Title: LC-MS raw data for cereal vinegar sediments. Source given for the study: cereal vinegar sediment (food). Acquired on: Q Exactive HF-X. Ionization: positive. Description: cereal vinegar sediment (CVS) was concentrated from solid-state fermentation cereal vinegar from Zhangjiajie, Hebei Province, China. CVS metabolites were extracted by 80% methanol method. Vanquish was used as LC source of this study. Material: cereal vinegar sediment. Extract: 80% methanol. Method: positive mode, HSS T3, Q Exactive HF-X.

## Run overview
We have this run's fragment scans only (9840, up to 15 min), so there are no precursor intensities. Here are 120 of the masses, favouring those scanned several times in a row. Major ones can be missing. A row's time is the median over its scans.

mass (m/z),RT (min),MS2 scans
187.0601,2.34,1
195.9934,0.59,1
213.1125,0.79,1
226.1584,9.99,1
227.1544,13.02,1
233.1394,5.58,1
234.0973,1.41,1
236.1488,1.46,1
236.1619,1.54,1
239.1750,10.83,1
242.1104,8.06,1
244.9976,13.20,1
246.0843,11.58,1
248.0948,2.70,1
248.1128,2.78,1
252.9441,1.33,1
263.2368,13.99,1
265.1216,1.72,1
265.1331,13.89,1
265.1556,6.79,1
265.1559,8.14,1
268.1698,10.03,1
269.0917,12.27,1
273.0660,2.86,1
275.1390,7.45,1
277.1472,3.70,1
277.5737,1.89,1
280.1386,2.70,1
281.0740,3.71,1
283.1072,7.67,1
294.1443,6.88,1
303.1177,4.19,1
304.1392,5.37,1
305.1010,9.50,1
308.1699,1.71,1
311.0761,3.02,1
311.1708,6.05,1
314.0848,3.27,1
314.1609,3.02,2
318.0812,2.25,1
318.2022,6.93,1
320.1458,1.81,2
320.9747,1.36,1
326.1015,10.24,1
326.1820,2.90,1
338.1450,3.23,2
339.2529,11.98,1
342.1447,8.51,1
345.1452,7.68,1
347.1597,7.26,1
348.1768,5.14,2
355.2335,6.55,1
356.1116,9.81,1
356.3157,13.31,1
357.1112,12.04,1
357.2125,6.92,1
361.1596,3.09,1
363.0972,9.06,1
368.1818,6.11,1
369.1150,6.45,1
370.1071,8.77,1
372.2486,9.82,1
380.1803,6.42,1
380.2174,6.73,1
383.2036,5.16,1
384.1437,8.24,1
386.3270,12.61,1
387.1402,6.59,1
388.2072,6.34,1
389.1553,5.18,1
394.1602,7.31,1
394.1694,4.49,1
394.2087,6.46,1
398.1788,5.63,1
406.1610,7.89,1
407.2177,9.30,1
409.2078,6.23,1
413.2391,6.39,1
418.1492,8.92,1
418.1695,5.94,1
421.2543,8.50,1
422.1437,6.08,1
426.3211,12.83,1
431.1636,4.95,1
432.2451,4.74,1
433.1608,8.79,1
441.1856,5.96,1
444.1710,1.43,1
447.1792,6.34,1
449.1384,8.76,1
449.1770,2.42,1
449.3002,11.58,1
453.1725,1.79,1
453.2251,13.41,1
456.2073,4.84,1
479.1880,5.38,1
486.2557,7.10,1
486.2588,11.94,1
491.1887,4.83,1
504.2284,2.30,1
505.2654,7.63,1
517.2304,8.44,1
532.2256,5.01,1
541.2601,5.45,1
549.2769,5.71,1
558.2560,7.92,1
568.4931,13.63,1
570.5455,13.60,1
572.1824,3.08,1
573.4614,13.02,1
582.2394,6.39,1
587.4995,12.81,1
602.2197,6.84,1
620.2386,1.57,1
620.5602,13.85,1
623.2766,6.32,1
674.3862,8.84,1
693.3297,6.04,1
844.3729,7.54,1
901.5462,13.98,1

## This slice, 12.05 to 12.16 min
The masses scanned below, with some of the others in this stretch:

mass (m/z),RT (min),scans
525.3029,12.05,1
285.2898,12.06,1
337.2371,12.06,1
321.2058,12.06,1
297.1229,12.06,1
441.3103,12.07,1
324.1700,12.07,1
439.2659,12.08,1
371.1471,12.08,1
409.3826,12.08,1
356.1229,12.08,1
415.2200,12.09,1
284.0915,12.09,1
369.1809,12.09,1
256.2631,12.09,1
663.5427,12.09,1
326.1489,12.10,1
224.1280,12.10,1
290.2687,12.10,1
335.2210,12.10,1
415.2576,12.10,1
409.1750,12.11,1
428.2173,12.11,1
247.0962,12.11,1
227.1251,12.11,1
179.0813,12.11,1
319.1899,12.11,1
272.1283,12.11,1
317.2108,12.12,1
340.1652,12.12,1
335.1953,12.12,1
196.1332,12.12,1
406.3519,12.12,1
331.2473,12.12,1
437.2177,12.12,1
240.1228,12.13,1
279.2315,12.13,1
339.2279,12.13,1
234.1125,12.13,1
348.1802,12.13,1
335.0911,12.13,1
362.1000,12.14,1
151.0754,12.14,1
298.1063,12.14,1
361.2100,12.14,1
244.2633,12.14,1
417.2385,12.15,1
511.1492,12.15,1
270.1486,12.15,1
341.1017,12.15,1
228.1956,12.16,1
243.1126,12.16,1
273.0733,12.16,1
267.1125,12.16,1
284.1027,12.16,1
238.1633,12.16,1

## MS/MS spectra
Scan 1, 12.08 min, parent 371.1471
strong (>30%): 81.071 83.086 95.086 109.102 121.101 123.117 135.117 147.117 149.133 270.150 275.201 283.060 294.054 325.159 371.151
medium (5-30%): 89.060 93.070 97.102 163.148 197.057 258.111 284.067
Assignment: Small ions: 149.133 C11H17+, 147.117 C11H15+, 135.117 C10H15+, 121.101 C9H13+, 109.102 C8H13+, 97.102 C7H13+, 95.086 C7H11+, 93.070 C7H9+, 89.060 C4H9O2+, 83.086 C6H11+, 81.071 C6H9+.

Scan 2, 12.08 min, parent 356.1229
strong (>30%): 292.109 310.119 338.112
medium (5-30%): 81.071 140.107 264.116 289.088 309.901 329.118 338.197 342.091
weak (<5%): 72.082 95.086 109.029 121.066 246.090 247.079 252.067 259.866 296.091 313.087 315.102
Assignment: Mass differences fit CH2O2 to 310.119, CH2O2 + H2O to 292.109. Small ions: 140.107 C8H14NO+, 81.071 C6H9+.

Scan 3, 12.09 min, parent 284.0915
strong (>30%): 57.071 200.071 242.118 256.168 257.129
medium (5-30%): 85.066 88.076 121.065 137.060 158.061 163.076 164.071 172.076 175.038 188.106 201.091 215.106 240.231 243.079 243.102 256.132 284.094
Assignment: Small ions: 172.076 C11H10NO+, 88.076 C4H10NO+, 85.066 C5H9O+.

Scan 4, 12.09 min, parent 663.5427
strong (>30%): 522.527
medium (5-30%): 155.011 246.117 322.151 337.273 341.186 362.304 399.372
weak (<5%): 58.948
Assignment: A weak lead: PE-Cer 34:0;O2, C36H75N2O6P, [M+H]+.
Assigned peaks: 155.011 C3H8O5P+; 341.186 C13H30N2O6P+; 522.527 C34H68NO2+

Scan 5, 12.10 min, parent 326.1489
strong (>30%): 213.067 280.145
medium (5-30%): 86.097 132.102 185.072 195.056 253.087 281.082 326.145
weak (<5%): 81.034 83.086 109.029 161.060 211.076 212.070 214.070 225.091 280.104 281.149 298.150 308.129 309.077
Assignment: C18H20N3O3+; most likely C18H19N3O3 as [M+H]+. No structure assigned.
Candidates for C18H19N3O3 [M+H]+, with the chance of each: CC(C)CC(NC(=O)c1cc2c(cn1)[nH]c1ccccc12)C(=O)O, p=0.21; CCC(C)C(NC(=O)c1cc2c(cn1)[nH]c1ccccc12)C(=O)O, p=0.18; not listed, p=0.61
Assigned peaks: 86.097 C5H12N+; 132.102 C6H14NO2+; 185.072 C11H9N2O+; 195.056 C12H7N2O+; 213.067 C12H9N2O2+; 253.087 C16H13O3+ (loss of C2H7N3); 280.145 C17H18N3O+ (loss of CH2O2)

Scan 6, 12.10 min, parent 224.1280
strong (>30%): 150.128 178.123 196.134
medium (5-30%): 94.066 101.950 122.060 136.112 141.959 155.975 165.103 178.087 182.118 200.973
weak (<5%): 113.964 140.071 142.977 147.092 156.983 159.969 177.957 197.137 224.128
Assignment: Composition C12H18NO3+; not identified further. Class: Carboxylic acids and derivatives.
Assigned peaks: 94.066 C6H8N+; 122.060 C7H8NO+; 136.112 C9H14N+ (loss of C3H4O3); 140.071 C7H10NO2+ (loss of C5H8O); 150.128 C10H16N+ (loss of C2H2O3); 178.087 C10H12NO2+ (loss of C2H6O); 178.123 C11H16NO+ (loss of CH2O2); 182.118 C10H16NO2+ (loss of C2H2O); 196.134 C11H18NO2+ (loss of CO); 224.128 precursor

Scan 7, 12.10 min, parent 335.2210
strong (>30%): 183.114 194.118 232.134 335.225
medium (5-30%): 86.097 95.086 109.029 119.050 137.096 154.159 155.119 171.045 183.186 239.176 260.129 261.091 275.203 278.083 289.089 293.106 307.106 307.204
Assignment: Small ions: 155.119 C8H15N2O+, 154.159 C10H20N+, 137.096 C9H13O+, 109.029 C6H5O2+, 95.086 C7H11+, 86.097 C5H12N+.

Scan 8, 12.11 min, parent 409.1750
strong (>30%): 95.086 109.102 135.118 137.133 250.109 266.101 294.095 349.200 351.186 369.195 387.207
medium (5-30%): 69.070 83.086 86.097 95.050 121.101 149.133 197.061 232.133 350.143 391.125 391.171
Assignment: Small ions: 149.133 C11H17+, 137.133 C10H17+, 135.118 C10H15+, 121.101 C9H13+, 109.102 C8H13+, 95.086 C7H11+, 95.050 C6H7O+, 86.097 C5H12N+, 83.086 C6H11+, 69.070 C5H9+.

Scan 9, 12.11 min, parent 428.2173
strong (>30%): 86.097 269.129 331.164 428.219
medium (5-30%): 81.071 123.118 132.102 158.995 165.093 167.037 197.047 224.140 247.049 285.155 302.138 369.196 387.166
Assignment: Small ions: 132.102 C6H14NO2+, 123.118 C9H15+, 86.097 C5H12N+, 81.071 C6H9+.

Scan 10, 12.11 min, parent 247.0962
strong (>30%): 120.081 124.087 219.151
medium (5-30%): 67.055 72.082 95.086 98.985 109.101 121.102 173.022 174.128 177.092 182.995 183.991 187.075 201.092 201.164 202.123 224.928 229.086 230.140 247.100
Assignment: Mass differences fit H2O to 229.086, C2H4O2 to 187.075. Small ions: 124.087 C6H10N3+, 121.102 C9H13+, 109.101 C8H13+, 95.086 C7H11+, 72.082 C4H10N+, 67.055 C5H7+.

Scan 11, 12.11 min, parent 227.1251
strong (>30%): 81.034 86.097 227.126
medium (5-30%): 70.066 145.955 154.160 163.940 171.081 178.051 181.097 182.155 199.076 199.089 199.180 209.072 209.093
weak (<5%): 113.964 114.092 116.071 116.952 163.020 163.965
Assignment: Unknown.

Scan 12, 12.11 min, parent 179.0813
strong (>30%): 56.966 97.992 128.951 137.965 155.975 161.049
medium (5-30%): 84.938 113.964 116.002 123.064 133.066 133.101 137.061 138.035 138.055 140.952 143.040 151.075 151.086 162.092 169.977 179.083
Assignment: Mass differences fit CO to 151.086. Small ions: 138.055 C7H8NO2+, 137.061 C8H9O2+.

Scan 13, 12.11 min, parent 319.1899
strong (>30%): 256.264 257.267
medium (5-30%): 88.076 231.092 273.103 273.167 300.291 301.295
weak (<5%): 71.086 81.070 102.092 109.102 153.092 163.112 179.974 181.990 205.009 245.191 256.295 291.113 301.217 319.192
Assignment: Tentative composition C19H27O4+. The call may need more than this one scan.

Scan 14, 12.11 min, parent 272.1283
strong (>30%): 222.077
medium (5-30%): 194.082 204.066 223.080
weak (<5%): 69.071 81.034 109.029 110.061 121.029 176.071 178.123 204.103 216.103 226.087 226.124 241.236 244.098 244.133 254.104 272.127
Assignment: Composition C16H18NO3+; not identified further. A better scan would help confirm this. Some main peaks are unassigned, so the spectrum may be mixed.

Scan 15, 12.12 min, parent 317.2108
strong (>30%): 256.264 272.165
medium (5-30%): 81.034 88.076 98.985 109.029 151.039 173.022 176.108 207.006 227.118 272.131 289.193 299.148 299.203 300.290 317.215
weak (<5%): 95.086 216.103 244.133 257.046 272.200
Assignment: Small ions: 109.029 C6H5O2+, 88.076 C4H10NO+, 81.034 C5H5O+.

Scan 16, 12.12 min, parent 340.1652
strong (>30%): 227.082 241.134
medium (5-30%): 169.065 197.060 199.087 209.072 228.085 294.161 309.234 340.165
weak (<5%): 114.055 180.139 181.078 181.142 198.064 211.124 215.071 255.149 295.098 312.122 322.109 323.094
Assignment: C19H22N3O3+; most likely C19H21N3O3 as [M+H]+. No structure assigned.
Candidates for C19H21N3O3 [M+H]+, with the chance of each: CCC(C)C(NC(=O)c1cc2c([nH]c3ccccc32)c(C)n1)C(=O)O, p=0.07; Cc1nc(C(=O)NC(CC(C)C)C(=O)O)cc2c1[nH]c1ccccc12, p=0.05; not listed, p=0.88
Assigned peaks: 169.065 C12H9O+; 197.060 C13H9O2+; 199.087 C12H11N2O+; 209.072 C13H9N2O+; 227.082 C13H11N2O2+; 241.134 C15H17N2O+ (loss of C4H5NO2); 294.161 C18H20N3O+ (loss of CH2O2); 340.165 precursor

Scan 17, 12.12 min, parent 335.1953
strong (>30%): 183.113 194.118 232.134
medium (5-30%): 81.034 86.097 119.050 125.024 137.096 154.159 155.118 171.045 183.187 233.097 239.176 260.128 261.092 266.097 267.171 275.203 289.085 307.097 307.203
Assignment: Mass differences fit CO to 307.203. Small ions: 155.118 C8H15N2O+, 154.159 C10H20N+, 137.096 C9H13O+, 125.024 C6H5O3+, 86.097 C5H12N+, 81.034 C5H5O+. Formula candidates: C18H27N2O4+, score 0.12.

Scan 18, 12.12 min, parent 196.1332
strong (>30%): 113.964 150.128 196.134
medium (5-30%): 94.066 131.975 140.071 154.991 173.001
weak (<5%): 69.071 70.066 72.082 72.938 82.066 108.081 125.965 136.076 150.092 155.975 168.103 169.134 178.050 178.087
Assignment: Composition C11H18NO2+; not identified further.

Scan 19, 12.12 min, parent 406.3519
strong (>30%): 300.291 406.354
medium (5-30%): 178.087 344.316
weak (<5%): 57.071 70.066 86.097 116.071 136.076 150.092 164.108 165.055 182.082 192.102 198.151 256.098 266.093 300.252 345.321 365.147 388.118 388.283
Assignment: Tentative composition C22H48NO5+. The call may need more than this one scan.
Candidates for C22H47NO5 [M+H]+, with the chance of each: CCCCCCCCCCCCN(CCOCCO)CCOCCOCCO, p=0.28; not listed, p=0.72
Assigned peaks: 86.097 C5H12N+; 116.071 C5H10NO2+; 136.076 C8H10NO+; 150.092 C9H12NO+; 300.291 C18H38NO2+; 344.316 C20H42NO3+ (loss of C2H6O2); 406.354 precursor

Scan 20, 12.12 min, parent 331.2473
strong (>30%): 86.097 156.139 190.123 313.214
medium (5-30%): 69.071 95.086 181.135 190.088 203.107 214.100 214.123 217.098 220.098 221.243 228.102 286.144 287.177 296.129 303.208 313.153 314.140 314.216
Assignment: Small ions: 156.139 C9H18NO+, 95.086 C7H11+, 86.097 C5H12N+.

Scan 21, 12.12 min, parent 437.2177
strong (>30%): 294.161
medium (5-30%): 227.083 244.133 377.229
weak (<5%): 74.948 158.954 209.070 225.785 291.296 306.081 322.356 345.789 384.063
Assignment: Formula candidates: C24H29N4O4+, score 0.25.

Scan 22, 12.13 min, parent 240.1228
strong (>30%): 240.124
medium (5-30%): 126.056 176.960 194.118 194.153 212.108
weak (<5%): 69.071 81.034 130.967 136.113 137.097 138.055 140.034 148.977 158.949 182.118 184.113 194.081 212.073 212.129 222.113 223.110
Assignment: Composition C12H18NO4+; not identified further.
Assigned peaks: 69.071 C5H9+; 81.034 C5H5O+; 126.056 C6H8NO2+; 136.113 C9H14N+; 137.097 C9H13O+; 138.055 C7H8NO2+; 140.034 C6H6NO3+; 182.118 C10H16NO2+ (loss of C2H2O2); 194.081 C10H12NO3+ (loss of C2H6O); 194.118 C11H16NO2+ (loss of CH2O2); 212.129 C11H18NO3+ (loss of CO); 222.113 C12H16NO3+ (loss of H2O); 240.124 precursor

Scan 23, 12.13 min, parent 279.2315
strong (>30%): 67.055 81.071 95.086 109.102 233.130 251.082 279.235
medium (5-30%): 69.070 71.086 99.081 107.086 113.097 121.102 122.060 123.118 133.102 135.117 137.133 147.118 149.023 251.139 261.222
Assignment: Mass differences fit H2O to 261.222. Small ions: 147.118 C11H15+, 137.133 C10H17+, 135.117 C10H15+, 133.102 C10H13+, 123.118 C9H15+, 121.102 C9H13+, 113.097 C7H13O+, 109.102 C8H13+, 107.086 C8H11+, 99.081 C6H11O+, 95.086 C7H11+, 81.071 C6H9+, 71.086 C5H11+, 69.070 C5H9+, 67.055 C5H7+.

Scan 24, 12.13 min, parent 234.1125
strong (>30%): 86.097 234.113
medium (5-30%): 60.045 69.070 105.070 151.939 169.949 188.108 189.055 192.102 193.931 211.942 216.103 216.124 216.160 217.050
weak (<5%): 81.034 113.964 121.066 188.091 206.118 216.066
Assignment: Tentative composition C13H16NO3+.
Assigned peaks: 60.045 C2H6NO+; 69.070 C5H9+; 81.034 C5H5O+; 86.097 C5H12N+; 105.070 C8H9+; 121.066 C8H9O+; 188.108 C12H14NO+ (loss of CH2O2); 189.055 C11H9O3+ (loss of C2H7N); 192.102 C11H14NO2+ (loss of C2H2O); 206.118 C12H16NO2+ (loss of CO); 216.103 C13H14NO2+ (loss of H2O); 234.113 precursor

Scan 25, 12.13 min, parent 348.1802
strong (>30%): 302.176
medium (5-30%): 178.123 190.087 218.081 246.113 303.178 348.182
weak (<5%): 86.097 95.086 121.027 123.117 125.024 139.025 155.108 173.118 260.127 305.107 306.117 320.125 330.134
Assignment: C19H26NO5+; most likely C19H25NO5 as [M+H]+. No structure assigned. Class: Carboxylic acids and derivatives.
Assigned peaks: 155.108 C9H15O2+; 178.123 C11H16NO+; 190.087 C11H12NO2+; 246.113 C14H16NO3+; 302.176 C18H24NO3+ (loss of CH2O2); 348.182 precursor

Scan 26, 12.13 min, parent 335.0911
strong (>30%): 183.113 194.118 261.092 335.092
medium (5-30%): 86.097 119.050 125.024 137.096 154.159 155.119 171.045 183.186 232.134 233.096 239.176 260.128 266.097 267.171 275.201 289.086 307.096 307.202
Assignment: Mass differences fit CH2O2 to 289.086, C2H2O3 to 261.092. Small ions: 155.119 C8H15N2O+, 125.024 C6H5O3+, 86.097 C5H12N+. Formula candidates: C12H19N2O7S+, score 0.15.

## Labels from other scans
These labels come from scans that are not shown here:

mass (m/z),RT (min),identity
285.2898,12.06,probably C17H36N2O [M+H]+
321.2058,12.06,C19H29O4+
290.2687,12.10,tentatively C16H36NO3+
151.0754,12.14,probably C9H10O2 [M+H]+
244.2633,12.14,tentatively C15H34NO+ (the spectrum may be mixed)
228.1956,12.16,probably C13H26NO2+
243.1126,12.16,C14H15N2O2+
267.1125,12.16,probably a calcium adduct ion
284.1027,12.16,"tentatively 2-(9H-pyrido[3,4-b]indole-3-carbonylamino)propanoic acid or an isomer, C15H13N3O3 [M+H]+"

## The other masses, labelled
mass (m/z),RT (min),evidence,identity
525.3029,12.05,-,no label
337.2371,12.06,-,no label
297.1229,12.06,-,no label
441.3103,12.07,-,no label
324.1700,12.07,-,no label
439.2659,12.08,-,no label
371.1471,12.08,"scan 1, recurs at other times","no label (perhaps background, or a peak's tail)"
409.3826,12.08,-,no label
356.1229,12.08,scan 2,no label
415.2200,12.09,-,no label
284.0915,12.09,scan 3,no label
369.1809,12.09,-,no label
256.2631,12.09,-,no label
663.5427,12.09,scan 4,"tentatively PE-Cer 34:0;O2, C36H75N2O6P [M+H]+"
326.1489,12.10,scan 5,probably C18H19N3O3 [M+H]+
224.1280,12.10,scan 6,C12H18NO3+
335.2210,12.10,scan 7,no label
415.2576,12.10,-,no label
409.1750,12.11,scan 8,no label
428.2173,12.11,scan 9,no label
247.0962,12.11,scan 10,no label
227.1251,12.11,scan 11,no label
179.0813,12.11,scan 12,no label
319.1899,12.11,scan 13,tentatively C19H27O4+
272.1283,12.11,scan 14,probably C16H18NO3+ (the spectrum may be mixed)
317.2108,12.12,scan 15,no label
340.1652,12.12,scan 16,probably C19H21N3O3 [M+H]+
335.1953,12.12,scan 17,no label
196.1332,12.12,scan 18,probably C11H18NO2+
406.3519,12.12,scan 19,tentatively C22H48NO5+
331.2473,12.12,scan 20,no label
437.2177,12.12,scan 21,no label
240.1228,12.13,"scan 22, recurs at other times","C12H18NO4+ (perhaps background, or a peak's tail)"
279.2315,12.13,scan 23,no label
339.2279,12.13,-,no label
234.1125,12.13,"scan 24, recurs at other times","tentatively C13H16NO3+ (perhaps background, or a peak's tail)"
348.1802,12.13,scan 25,probably C19H25NO5 [M+H]+
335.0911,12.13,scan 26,no label
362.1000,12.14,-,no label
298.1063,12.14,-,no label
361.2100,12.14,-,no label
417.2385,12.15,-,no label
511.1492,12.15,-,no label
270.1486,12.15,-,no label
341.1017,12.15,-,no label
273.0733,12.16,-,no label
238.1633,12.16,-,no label